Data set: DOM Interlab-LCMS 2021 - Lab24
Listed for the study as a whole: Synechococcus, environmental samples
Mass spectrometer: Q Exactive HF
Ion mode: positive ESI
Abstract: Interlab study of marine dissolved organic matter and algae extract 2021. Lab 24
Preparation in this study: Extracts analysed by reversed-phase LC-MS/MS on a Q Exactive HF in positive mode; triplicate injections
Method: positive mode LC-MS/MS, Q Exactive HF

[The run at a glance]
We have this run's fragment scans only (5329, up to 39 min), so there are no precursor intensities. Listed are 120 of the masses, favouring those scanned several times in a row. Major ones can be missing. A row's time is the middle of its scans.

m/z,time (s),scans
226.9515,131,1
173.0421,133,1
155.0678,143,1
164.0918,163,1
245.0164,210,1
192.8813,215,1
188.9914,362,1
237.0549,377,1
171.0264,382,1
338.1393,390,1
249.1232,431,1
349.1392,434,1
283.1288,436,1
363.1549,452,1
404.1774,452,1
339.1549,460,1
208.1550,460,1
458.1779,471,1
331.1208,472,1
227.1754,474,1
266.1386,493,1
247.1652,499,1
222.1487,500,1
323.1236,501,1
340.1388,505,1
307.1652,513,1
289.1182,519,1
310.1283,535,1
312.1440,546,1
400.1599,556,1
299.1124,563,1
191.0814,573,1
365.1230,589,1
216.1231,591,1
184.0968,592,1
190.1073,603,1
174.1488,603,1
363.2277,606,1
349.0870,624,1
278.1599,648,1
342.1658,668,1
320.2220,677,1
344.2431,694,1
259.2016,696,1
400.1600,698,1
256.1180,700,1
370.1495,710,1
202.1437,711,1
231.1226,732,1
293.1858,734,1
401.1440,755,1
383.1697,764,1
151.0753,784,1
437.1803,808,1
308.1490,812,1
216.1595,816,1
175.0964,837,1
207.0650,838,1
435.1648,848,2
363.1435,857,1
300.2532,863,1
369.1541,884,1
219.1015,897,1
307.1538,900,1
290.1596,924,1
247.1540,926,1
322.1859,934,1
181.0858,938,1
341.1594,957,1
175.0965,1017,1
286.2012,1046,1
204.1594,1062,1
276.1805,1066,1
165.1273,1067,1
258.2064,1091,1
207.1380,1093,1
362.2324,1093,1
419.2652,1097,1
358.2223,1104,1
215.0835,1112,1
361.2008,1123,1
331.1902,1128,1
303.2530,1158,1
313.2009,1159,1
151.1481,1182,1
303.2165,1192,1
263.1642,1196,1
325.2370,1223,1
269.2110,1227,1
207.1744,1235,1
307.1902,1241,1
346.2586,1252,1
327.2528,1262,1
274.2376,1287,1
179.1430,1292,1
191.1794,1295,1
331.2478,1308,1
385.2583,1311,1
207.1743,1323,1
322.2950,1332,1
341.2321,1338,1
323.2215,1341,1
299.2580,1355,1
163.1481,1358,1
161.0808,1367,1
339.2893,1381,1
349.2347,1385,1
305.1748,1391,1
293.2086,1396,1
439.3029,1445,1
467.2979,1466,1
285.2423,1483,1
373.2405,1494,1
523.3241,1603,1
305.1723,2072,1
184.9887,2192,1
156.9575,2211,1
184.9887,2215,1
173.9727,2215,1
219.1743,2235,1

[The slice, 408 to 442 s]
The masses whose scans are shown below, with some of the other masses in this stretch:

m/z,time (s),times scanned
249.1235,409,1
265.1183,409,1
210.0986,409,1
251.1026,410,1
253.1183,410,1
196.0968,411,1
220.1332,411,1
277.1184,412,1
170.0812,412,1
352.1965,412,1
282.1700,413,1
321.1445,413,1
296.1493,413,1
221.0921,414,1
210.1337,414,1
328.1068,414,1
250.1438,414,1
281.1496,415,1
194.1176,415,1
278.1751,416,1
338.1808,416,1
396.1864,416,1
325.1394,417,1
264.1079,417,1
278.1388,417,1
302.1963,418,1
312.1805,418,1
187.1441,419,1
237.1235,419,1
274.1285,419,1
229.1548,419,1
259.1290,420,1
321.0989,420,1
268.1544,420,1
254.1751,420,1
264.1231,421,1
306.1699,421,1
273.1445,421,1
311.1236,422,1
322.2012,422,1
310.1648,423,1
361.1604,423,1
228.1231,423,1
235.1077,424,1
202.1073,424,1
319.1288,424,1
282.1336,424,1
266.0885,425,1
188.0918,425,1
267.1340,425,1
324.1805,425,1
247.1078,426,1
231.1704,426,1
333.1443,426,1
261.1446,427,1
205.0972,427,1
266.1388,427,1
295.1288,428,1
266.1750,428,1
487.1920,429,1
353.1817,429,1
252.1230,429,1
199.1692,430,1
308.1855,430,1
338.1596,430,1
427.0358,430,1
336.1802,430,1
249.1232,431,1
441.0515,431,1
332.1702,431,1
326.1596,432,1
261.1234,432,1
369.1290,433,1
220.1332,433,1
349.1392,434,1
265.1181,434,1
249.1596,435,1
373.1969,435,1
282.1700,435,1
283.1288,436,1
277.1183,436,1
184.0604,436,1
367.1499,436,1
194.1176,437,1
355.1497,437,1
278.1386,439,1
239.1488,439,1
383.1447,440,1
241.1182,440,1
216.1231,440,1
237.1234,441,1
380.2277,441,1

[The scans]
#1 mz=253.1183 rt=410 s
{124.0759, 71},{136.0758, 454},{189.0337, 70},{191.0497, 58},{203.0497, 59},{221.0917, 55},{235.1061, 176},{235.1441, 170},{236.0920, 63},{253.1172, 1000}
Ion C12H17N2O4+, likely [M+H]+ of C12H16N2O4; structure open. Estimated probability 0.90.
Peak formulas, by exact mass:
  253.1172 C12H17N2O4+ precursor
  236.0920 C12H14NO4+ (NH3 lost)
  221.0917 C11H13N2O3+ (CH4O lost)
  136.0758 C8H10NO+
  124.0759 C7H10NO+

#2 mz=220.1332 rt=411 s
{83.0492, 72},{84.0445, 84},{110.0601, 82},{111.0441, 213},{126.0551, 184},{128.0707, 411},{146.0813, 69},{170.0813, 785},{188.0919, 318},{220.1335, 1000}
Ion C13H18NO2+, likely [M+H]+ of C13H17NO2; structure open.

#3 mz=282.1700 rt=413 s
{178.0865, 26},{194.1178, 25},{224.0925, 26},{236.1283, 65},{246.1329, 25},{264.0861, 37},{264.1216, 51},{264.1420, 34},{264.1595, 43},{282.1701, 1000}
Composition C15H24NO4+; not identified further. Estimated probability 0.97.
Peak formulas, by exact mass:
  282.1701 C15H24NO4+ precursor
  264.1595 C15H22NO3+ (H2O lost)
  236.1283 C13H18NO3+ (C2H6O lost)
  224.0925 C11H14NO4+ (C4H10 lost)
  194.1178 C11H16NO2+ (C4H8O2 lost)
  178.0865 C10H12NO2+

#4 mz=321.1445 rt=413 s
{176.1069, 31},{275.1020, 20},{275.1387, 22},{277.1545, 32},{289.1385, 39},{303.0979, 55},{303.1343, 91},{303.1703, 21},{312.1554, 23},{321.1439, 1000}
Ion C16H21N2O5+, likely [M+H]+ of C16H20N2O5; structure open. Estimated probability 0.78.
Peak formulas, by exact mass:
  321.1439 C16H21N2O5+ precursor
  303.1343 C16H19N2O4+ (H2O lost)
  277.1545 C15H21N2O3+ (CO2 lost)
  275.1387 C15H19N2O3+ (CH2O2 lost)
  275.1020 C14H15N2O4+ (C2H6O lost)
  176.1069 C11H14NO+

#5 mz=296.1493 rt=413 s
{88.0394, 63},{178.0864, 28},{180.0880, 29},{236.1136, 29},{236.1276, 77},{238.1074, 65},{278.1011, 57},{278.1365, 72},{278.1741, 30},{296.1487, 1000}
Ion C15H22NO5+, likely [M+H]+ of C15H21NO5; structure open. Estimated probability 0.87.
Peak formulas, by exact mass:
  296.1487 C15H22NO5+ precursor
  238.1074 C12H16NO4+ (C3H6O lost)
  236.1276 C13H18NO3+ (C2H4O2 lost)
  178.0864 C10H12NO2+
  88.0394 C3H6NO2+

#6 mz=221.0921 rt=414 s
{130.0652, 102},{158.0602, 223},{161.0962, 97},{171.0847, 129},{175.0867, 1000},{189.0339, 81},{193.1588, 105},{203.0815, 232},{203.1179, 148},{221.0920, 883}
Ion C11H13N2O3+, likely [M+H]+ of C11H12N2O3; structure open. Estimated probability 0.94.
Chance of each structure for C11H12N2O3 [M+H]+:
  Oxindolylalanine, NC(CC1C(=O)Nc2ccccc21)C(=O)O 47%
  something else 53%
Peak formulas, by exact mass:
  221.0920 C11H13N2O3+ precursor
  203.0815 C11H11N2O2+ (H2O lost)
  175.0867 C10H11N2O+ (CH2O2 lost)
  158.0602 C10H8NO+ (CH5NO2 lost)
  130.0652 C9H8N+ (C2H5NO3 lost)

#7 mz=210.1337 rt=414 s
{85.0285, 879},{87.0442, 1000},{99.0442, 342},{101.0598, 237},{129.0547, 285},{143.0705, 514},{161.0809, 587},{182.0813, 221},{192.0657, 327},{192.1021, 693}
Ion C8H20NO5+, likely [M+NH4]+ of C8H16O5; structure open. Estimated probability 0.96. Class: Organooxygen compounds.
Peak formulas, by exact mass:
  161.0809 C7H13O4+
  143.0705 C7H11O3+
  129.0547 C6H9O3+
  101.0598 C5H9O2+
  99.0442 C5H7O2+
  87.0442 C4H7O2+
  85.0285 C4H5O2+

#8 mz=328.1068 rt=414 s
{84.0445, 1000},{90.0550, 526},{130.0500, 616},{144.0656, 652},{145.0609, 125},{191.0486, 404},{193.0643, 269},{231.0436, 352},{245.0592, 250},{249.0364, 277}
Low-mass fragments fit 145.0609 C5H9N2O3+, 144.0656 C6H10NO3+, 130.0500 C5H8NO3+, 90.0550 C3H8NO2+, 84.0445 C4H6NO+. Tentative formulas, best first: C12H18N5O4S+, score 0.22.

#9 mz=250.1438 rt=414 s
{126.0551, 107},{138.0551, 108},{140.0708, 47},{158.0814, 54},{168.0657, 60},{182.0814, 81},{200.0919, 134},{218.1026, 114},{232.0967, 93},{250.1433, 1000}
Composition C14H20NO3+; not identified further. Estimated probability 1.00.
Peak formulas, by exact mass:
  250.1433 C14H20NO3+ precursor
  182.0814 C9H12NO3+ (C5H8 lost)
  168.0657 C8H10NO3+ (C6H10 lost)
  158.0814 C7H12NO3+ (C7H8 lost)
  140.0708 C7H10NO2+
  138.0551 C7H8NO2+
  126.0551 C6H8NO2+

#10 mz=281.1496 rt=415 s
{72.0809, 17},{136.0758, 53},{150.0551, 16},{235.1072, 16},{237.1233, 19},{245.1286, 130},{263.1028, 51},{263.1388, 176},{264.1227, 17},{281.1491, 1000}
Composition C14H21N2O4+; not identified further. Estimated probability 0.95.
Peak formulas, by exact mass:
  281.1491 C14H21N2O4+ precursor
  264.1227 C14H18NO4+ (NH3 lost)
  263.1388 C14H19N2O3+ (H2O lost)
  245.1286 C14H17N2O2+ (2 H2O lost)
  237.1233 C12H17N2O3+ (C2H4O lost)
  235.1072 C12H15N2O3+ (C2H6O lost)
  150.0551 C8H8NO2+
  136.0758 C8H10NO+
  72.0809 C4H10N+

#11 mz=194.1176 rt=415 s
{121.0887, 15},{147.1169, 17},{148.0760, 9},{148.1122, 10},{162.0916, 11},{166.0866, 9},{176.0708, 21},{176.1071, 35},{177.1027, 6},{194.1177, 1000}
Composition C11H16NO2+; not identified further. Estimated probability 0.99.
Peak formulas, by exact mass:
  194.1177 C11H16NO2+ precursor
  176.1071 C11H14NO+ (H2O lost)
  166.0866 C9H12NO2+ (C2H4 lost)
  162.0916 C10H12NO+ (CH4O lost)
  148.1122 C10H14N+ (CH2O2 lost)
  148.0760 C9H10NO+ (C2H6O lost)
  121.0887 C8H11N+•

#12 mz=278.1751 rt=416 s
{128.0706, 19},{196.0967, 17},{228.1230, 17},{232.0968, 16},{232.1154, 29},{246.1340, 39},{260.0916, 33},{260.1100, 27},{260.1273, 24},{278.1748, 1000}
Ion formula probably C16H24NO3+. This spectrum alone may not be enough to confirm it.

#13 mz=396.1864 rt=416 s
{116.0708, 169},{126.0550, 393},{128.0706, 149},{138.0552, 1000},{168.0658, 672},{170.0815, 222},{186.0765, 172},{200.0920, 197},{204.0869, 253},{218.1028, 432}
[M+H]+ of C16H29NO10; a weak lead is COC1OC(C)C(OC2OC(CO)C(O)C(OC)C2NC(C)=O)C(O)C1O or something close to it. Estimated probability 0.50. Class: Organooxygen compounds.
Peak formulas, by exact mass:
  218.1028 C9H16NO5+
  204.0869 C8H14NO5+
  200.0920 C9H14NO4+
  186.0765 C8H12NO4+
  170.0815 C8H12NO3+
  168.0658 C8H10NO3+
  138.0552 C7H8NO2+
  128.0706 C6H10NO2+
  126.0550 C6H8NO2+
  116.0708 C5H10NO2+

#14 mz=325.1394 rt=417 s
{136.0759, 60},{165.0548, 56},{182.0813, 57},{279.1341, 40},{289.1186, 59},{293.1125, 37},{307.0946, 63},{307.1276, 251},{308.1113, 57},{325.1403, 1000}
Ion C15H21N2O6+, likely [M+H]+ of C15H20N2O6; structure open. Estimated probability 0.92. Class: Carboxylic acids and derivatives.
Peak formulas, by exact mass:
  325.1403 C15H21N2O6+ precursor
  293.1125 C14H17N2O5+ (CH4O lost)
  289.1186 C15H17N2O4+ (2 H2O lost)
  279.1341 C14H19N2O4+ (CH2O2 lost)
  182.0813 C9H12NO3+
  165.0548 C9H9O3+
  136.0759 C8H10NO+

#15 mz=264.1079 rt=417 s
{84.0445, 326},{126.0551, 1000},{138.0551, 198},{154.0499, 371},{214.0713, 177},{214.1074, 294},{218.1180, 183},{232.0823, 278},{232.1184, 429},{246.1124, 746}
Ion formula probably C10H18NO7+. This spectrum alone may not be enough to confirm it. Estimated probability 0.69.
Peak formulas, by exact mass:
  232.0823 C9H14NO6+ (CH4O lost)
  214.0713 C9H12NO5+
  154.0499 C7H8NO3+
  138.0551 C7H8NO2+
  126.0551 C6H8NO2+
  84.0445 C4H6NO+

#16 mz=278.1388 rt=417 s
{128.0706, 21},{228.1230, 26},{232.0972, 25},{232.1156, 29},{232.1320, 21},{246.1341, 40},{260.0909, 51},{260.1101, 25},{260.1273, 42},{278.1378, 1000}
Ion formula probably C15H20NO4+. Estimated probability 0.90.
Peak formulas, by exact mass:
  278.1378 C15H20NO4+ precursor
  260.1273 C15H18NO3+ (H2O lost)
  232.0972 C13H14NO3+ (C2H6O lost)
  228.1230 C11H18NO4+ (C4H2 lost)
  128.0706 C6H10NO2+

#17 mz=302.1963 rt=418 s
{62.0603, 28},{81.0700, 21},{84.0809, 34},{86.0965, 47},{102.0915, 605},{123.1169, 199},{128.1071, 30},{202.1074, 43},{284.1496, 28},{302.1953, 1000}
Tentatively CC1(C)CC(OC(=O)CCC(=O)O)CC(C)(C)N1CCO (C15H27NO5, [M+H]+). Estimated probability 0.61.
Chance of each structure for C15H27NO5 [M+H]+:
  CC1(C)CC(OC(=O)CCC(=O)O)CC(C)(C)N1CCO 61%
  CC1(C)CC(O)CC(C)(C)N1CCOC(=O)CCC(=O)O 5%
  CCON1C(C)(C)CC(OC(=O)CCC(=O)O)CC1(C)C 4%
  CC(O)N1C(C)(C)CC(OC(=O)CCC(=O)O)CC1(C)C 3%
  something else 27%
Peak formulas, by exact mass:
  302.1953 C15H28NO5+ precursor
  202.1074 C9H16NO4+
  128.1071 C7H14NO+
  123.1169 C9H15+
  102.0915 C5H12NO+
  86.0965 C5H12N+
  84.0809 C5H10N+
  62.0603 C2H8NO+

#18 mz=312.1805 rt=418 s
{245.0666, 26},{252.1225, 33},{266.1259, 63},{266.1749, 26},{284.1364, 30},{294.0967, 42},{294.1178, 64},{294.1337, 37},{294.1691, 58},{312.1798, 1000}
Ion formula probably C16H26NO5+. This ion alone may not settle the call.

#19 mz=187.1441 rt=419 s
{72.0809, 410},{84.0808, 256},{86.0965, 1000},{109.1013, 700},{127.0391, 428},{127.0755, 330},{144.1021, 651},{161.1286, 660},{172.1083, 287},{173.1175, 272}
Ion C9H19N2O2+, likely [M+H]+ of C9H18N2O2; structure open. Estimated probability 0.87.
Peak formulas, by exact mass:
  161.1286 C7H17N2O2+ (C2H2 lost)
  144.1021 C7H14NO2+ (C2H5N lost)
  127.0755 C7H11O2+ (C2H8N2 lost)
  109.1013 C8H13+ (CH6N2O2 lost)
  86.0965 C5H12N+
  84.0808 C5H10N+
  72.0809 C4H10N+

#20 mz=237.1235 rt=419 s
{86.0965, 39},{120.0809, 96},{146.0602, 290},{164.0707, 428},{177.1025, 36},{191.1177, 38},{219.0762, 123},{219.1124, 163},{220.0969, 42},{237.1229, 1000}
Composition C12H17N2O3+; not identified further. Estimated probability 1.00.
Peak formulas, by exact mass:
  237.1229 C12H17N2O3+ precursor
  220.0969 C12H14NO3+ (NH3 lost)
  219.1124 C12H15N2O2+ (H2O lost)
  191.1177 C11H15N2O+ (CH2O2 lost)
  177.1025 C10H13N2O+ (C2H4O2 lost)
  164.0707 C9H10NO2+ (C3H7NO lost)
  146.0602 C9H8NO+ (C3H9NO2 lost)
  120.0809 C8H10N+
  86.0965 C5H12N+

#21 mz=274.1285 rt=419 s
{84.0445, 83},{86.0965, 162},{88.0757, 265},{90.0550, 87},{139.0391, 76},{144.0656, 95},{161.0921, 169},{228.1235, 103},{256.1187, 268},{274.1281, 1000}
Ion C12H20NO6+, likely [M+H]+ of C12H19NO6; structure open. Estimated probability 0.72.
Peak formulas, by exact mass:
  274.1281 C12H20NO6+ precursor
  256.1187 C12H18NO5+ (H2O lost)
  228.1235 C11H18NO4+ (CH2O2 lost)
  144.0656 C6H10NO3+
  139.0391 C7H7O3+
  90.0550 C3H8NO2+
  88.0757 C4H10NO+
  86.0965 C5H12N+
  84.0445 C4H6NO+

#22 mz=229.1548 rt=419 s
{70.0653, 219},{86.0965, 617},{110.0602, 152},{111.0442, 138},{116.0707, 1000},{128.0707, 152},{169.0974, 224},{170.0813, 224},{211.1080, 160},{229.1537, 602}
Ion C11H21N2O3+, likely [M+H]+ of C11H20N2O3; structure open. Estimated probability 0.99. Class: Carboxylic acids and derivatives.
Peak formulas, by exact mass:
  229.1537 C11H21N2O3+ precursor
  170.0813 C8H12NO3+ (C3H9N lost)
  169.0974 C8H13N2O2+ (C3H8O lost)
  128.0707 C6H10NO2+
  116.0707 C5H10NO2+
  111.0442 C6H7O2+
  110.0602 C6H8NO+
  86.0965 C5H12N+
  70.0653 C4H8N+

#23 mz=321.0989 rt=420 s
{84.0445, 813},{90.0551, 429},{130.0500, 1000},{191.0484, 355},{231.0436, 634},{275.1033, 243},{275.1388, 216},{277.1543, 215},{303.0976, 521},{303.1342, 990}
Low-mass fragments fit 130.0500 C5H8NO3+, 90.0551 C3H8NO2+, 84.0445 C4H6NO+.

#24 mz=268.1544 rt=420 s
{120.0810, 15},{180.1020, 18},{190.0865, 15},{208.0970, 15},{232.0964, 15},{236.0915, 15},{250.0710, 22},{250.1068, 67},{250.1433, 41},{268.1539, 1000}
Composition C14H22NO4+; not identified further. Estimated probability 0.94.
Peak formulas, by exact mass:
  268.1539 C14H22NO4+ precursor
  250.1433 C14H20NO3+ (H2O lost)
  208.0970 C11H14NO3+ (C3H8O lost)
  190.0865 C11H12NO2+
  180.1020 C10H14NO2+ (C4H8O2 lost)
  120.0810 C8H10N+

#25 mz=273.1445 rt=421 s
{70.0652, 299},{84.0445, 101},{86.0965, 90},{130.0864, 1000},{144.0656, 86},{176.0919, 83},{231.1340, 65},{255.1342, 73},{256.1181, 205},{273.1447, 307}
Ion C12H21N2O5+, likely [M+H]+ of C12H20N2O5; structure open. Estimated probability 0.95. Class: Carboxylic acids and derivatives.
Chance of each structure for C12H20N2O5 [M+H]+:
  COC(=O)C(N)CCC(=O)N1CCCC1C(=O)OC (in silico) 17%
  something else 83%
Peak formulas, by exact mass:
  273.1447 C12H21N2O5+ precursor
  256.1181 C12H18NO5+ (NH3 lost)
  255.1342 C12H19N2O4+ (H2O lost)
  231.1340 C10H19N2O4+ (C2H2O lost)
  176.0919 C7H14NO4+ (C5H7NO lost)
  144.0656 C6H10NO3+
  130.0864 C6H12NO2+
  86.0965 C5H12N+
  84.0445 C4H6NO+
  70.0652 C4H8N+

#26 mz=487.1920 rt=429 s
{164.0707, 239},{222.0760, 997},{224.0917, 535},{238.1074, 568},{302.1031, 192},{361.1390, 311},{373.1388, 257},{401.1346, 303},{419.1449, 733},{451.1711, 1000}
Mass differences fit 2 H2O to 451.1711. Tentative formulas, best first: C21H31N2O11+, score 0.76. Under C21H31N2O11+: fragment formulas: 451.1711 C21H27N2O9+, 419.1449 C20H23N2O8+, 401.1346 C20H21N2O7+, 373.1388 C19H21N2O6+, 361.1390 C18H21N2O6+, 238.1074 C12H16NO4+, 224.0917 C11H14NO4+, 222.0760 C11H12NO4+, 164.0707 C9H10NO2+.

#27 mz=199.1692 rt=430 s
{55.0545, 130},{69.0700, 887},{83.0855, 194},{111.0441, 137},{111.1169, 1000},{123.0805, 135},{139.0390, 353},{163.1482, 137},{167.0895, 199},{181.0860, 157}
[M+H]+ of C12H22O2; a weak lead is 5-Dodecanolide, CCCCCCCC1CCCC(=O)O1 or something close to it. Estimated probability 0.52. Class: Lactones.
Chance of each structure for C12H22O2 [M+H]+:
  5-Dodecanolide, CCCCCCCC1CCCC(=O)O1 24%
  3,5-diethyl-4-propyloxan-2-one, CCCC1C(CC)COC(=O)C1CC 4%
  something else 72%
Peak formulas, by exact mass:
  163.1482 C12H19+ (2 H2O lost)
  111.1169 C8H15+ (C4H8O2 lost)
  83.0855 C6H11+
  69.0700 C5H9+
  55.0545 C4H7+

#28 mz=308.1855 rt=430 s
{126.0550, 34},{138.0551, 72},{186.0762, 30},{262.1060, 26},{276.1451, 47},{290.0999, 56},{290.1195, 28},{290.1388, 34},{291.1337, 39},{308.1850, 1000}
Ion formula probably C17H26NO4+. This spectrum alone may not be enough to confirm it. Estimated probability 0.70.
Chance of each structure for C17H25NO4 [M+H]+:
  O=C(CCCCCCCO)NC(Cc1ccccc1)C(=O)O (in silico) 8%
  CCCCCC(O)CC(=O)NC(Cc1ccccc1)C(=O)O (in silico) 4%
  something else 88%
Peak formulas, by exact mass:
  308.1850 C17H26NO4+ precursor
  186.0762 C8H12NO4+
  138.0551 C7H8NO2+
  126.0550 C6H8NO2+

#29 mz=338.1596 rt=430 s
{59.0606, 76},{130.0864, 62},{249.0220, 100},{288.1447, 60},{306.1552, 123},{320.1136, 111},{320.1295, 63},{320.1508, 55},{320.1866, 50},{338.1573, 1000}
Low-mass fragments fit 130.0864 C6H12NO2+, 59.0606 C2H7N2+.

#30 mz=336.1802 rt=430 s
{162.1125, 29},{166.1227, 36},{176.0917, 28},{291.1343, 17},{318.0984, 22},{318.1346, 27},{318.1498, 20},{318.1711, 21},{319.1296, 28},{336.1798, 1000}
Ion formula probably C18H26NO5+.

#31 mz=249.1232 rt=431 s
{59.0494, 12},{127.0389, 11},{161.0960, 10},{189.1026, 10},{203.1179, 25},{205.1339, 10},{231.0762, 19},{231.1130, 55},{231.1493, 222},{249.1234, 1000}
Ion formula probably C13H17N2O3+.

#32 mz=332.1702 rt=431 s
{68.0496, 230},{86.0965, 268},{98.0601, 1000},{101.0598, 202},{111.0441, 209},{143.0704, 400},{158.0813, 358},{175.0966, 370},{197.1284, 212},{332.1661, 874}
Ion C15H26NO7+, likely [M+H]+ of C15H25NO7; structure open. Estimated probability 0.78.
Peak formulas, by exact mass:
  175.0966 C8H15O4+
  158.0813 C7H12NO3+
  143.0704 C7H11O3+
  111.0441 C6H7O2+
  101.0598 C5H9O2+
  98.0601 C5H8NO+
  86.0965 C5H12N+
  68.0496 C4H6N+

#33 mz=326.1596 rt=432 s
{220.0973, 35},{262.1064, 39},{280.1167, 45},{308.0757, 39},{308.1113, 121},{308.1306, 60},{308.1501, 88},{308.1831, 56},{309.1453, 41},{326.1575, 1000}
Mass differences fit H2O to 308.1501.

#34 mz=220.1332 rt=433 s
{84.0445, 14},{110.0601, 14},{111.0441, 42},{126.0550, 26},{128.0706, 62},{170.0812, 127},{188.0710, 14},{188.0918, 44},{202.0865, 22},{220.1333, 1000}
Ion C13H18NO2+, likely [M+H]+ of C13H17NO2; structure open.

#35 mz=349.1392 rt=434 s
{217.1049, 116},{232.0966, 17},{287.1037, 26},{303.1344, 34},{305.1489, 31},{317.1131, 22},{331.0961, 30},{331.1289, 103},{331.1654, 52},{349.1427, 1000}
Mass differences fit H2O to 331.1289, CH4O to 317.1131, CO2 to 305.1489, CH2O2 to 303.1344.

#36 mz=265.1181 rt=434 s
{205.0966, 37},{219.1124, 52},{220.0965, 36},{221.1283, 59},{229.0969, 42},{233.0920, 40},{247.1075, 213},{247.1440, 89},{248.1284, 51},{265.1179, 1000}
Composition C13H17N2O4+; not identified further. This scan alone may not settle the call. Estimated probability 0.96.
Peak formulas, by exact mass:
  265.1179 C13H17N2O4+ precursor
  247.1075 C13H15N2O3+ (H2O lost)
  233.0920 C12H13N2O3+ (CH4O lost)
  229.0969 C13H13N2O2+ (2 H2O lost)
  221.1283 C12H17N2O2+ (CO2 lost)
  220.0965 C12H14NO3+ (CH3NO lost)
  219.1124 C12H15N2O2+ (CH2O2 lost)
  205.0966 C11H13N2O2+ (C2H4O2 lost)

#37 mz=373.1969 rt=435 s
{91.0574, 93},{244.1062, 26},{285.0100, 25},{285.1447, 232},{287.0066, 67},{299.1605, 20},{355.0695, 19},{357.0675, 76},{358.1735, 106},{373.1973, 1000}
Ion formula probably C17H29N2O7+. This ion alone may not settle the call. Estimated probability 0.76.
Peak formulas, by exact mass:
  373.1973 C17H29N2O7+ precursor
  358.1735 C16H26N2O7+•
  299.1605 C14H23N2O5+ (C3H6O2 lost)
  285.1447 C13H21N2O5+ (C4H8O2 lost)
  244.1062 C10H16N2O5+•

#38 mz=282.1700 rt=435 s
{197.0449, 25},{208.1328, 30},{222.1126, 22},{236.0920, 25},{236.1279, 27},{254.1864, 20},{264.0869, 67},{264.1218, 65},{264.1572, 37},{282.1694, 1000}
Ion formula probably C15H24NO4+.

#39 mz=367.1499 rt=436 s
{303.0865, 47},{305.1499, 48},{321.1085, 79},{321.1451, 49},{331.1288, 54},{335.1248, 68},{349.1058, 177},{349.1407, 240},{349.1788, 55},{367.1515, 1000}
Ion formula probably C17H23N2O7+. This scan alone may not settle the call.

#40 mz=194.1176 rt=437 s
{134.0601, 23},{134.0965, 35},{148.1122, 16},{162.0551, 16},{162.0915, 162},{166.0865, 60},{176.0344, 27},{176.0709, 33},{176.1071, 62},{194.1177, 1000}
Ion C11H16NO2+, likely [M+H]+ of C11H15NO2; structure open. Estimated probability 0.75.
Peak formulas, by exact mass:
  194.1177 C11H16NO2+ precursor
  176.1071 C11H14NO+ (H2O lost)
  166.0865 C9H12NO2+ (C2H4 lost)
  162.0915 C10H12NO+ (CH4O lost)
  148.1122 C10H14N+ (CH2O2 lost)
  134.0965 C9H12N+ (C2H4O2 lost)
  134.0601 C8H8NO+ (C3H8O lost)

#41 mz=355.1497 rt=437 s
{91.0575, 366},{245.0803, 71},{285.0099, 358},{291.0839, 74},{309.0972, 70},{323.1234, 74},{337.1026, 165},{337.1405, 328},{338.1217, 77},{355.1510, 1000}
Ion formula probably C16H23N2O7+. Estimated probability 0.56.
Peak formulas, by exact mass:
  355.1510 C16H23N2O7+ precursor
  337.1405 C16H21N2O6+ (H2O lost)
  323.1234 C15H19N2O6+ (CH4O lost)
  309.0972 C15H17O7+ (CH6N2 lost)
  245.0803 C14H13O4+

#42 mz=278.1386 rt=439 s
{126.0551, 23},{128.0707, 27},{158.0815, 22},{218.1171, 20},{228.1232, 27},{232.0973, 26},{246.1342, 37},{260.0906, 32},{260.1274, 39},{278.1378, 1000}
Ion formula probably C15H20NO4+. Estimated probability 0.90.
Peak formulas, by exact mass:
  278.1378 C15H20NO4+ precursor
  260.1274 C15H18NO3+ (H2O lost)
  232.0973 C13H14NO3+ (C2H6O lost)
  228.1232 C11H18NO4+ (C4H2 lost)
  218.1171 C13H16NO2+ (C2H4O2 lost)
  158.0815 C7H12NO3+
  128.0707 C6H10NO2+
  126.0551 C6H8NO2+

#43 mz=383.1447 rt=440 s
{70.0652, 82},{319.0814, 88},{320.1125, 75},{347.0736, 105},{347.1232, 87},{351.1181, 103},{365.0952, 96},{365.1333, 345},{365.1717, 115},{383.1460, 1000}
Ion formula probably C17H23N2O8+. Estimated probability 0.79.
Peak formulas, by exact mass:
  383.1460 C17H23N2O8+ precursor
  351.1181 C16H19N2O7+ (CH4O lost)
  347.1232 C17H19N2O6+ (2 H2O lost)
  320.1125 C16H18NO6+ (CH5NO2 lost)
  319.0814 C16H15O7+
  70.0652 C4H8N+

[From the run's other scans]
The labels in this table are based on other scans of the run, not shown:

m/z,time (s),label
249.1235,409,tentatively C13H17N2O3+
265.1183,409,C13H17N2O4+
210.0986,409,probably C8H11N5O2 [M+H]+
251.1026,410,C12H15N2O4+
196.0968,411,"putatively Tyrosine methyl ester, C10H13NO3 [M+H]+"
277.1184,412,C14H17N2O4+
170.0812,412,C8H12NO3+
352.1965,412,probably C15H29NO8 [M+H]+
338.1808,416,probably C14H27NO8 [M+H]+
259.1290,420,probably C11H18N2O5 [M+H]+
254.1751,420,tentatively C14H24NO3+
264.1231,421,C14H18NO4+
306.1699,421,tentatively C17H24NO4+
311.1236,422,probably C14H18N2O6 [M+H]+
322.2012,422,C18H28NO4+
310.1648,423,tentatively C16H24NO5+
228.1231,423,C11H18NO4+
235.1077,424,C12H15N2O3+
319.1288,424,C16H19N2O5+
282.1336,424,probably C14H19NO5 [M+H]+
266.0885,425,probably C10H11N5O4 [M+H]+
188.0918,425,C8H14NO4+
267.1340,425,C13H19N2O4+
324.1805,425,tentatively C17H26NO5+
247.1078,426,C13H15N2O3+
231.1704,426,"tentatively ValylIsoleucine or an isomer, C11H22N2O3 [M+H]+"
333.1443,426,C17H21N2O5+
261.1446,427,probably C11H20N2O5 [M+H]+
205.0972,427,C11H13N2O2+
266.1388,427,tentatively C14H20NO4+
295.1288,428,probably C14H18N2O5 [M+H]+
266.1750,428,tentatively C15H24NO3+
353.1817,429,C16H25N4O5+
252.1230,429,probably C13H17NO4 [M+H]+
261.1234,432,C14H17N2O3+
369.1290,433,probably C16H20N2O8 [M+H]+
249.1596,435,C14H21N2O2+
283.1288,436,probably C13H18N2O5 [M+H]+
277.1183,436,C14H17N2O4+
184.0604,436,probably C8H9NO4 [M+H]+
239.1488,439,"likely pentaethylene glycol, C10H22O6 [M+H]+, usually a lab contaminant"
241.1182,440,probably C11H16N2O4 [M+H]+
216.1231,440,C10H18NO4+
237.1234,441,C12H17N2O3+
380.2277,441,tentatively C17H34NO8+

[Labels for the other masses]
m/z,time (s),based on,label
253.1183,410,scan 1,probably C12H16N2O4 [M+H]+
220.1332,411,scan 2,probably C13H17NO2 [M+H]+
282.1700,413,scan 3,C15H24NO4+
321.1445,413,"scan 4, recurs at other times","probably C16H20N2O5 [M+H]+ (perhaps background, or a peak's tail)"
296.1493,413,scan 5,probably C15H21NO5 [M+H]+
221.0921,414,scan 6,probably C11H12N2O3 [M+H]+
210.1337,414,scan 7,probably C8H16O5 [M+NH4]+
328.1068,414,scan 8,no label
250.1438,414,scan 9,C14H20NO3+
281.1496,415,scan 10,C14H21N2O4+
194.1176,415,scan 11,C11H16NO2+
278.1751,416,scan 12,tentatively C16H24NO3+
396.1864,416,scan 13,"tentatively COC1OC(C)C(OC2OC(CO)C(O)C(OC)C2NC(C)=O)C(O)C1O or an isomer, C16H29NO10 [M+H]+"
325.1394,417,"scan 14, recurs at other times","probably C15H20N2O6 [M+H]+ (perhaps background, or a peak's tail)"
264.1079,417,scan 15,tentatively C10H18NO7+
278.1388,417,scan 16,tentatively C15H20NO4+
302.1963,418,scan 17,"tentatively CC1(C)CC(OC(=O)CCC(=O)O)CC(C)(C)N1CCO, C15H27NO5 [M+H]+, usually a lab contaminant"
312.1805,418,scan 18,tentatively C16H26NO5+
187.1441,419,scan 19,probably C9H18N2O2 [M+H]+
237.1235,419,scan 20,C12H17N2O3+
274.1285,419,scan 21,probably C12H19NO6 [M+H]+
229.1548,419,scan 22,probably C11H20N2O3 [M+H]+
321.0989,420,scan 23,no label
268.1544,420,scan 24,C14H22NO4+
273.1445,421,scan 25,probably C12H20N2O5 [M+H]+
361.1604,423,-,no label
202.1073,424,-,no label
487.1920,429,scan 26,no label
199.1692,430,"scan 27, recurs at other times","tentatively 5-Dodecanolide or an isomer, C12H22O2 [M+H]+ (perhaps background, or a peak's tail)"
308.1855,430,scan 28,tentatively C17H26NO4+
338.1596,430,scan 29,no label
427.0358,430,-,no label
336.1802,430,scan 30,tentatively C18H26NO5+
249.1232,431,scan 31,tentatively C13H17N2O3+
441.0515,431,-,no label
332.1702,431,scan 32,probably C15H25NO7 [M+H]+
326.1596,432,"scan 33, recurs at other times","no label (perhaps background, or a peak's tail)"
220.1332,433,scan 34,probably C13H17NO2 [M+H]+
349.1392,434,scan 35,no label
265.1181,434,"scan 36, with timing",probably [M+H-H2O]+ of the molecule that gives 283.1288 (C13H18N2O5)
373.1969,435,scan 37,tentatively C17H29N2O7+
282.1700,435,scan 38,tentatively C15H24NO4+
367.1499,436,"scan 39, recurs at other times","tentatively C17H23N2O7+ (perhaps background, or a peak's tail)"
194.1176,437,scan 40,probably C11H15NO2 [M+H]+
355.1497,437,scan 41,tentatively C16H23N2O7+
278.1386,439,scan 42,tentatively C15H20NO4+
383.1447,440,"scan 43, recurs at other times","tentatively C17H23N2O8+ (perhaps background, or a peak's tail)"

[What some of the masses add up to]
- At 436 s, 2 masses probably come from one molecule, C13H18N2O5: 283.1288 [M+H]+ and 265.1181 [M+H-H2O]+.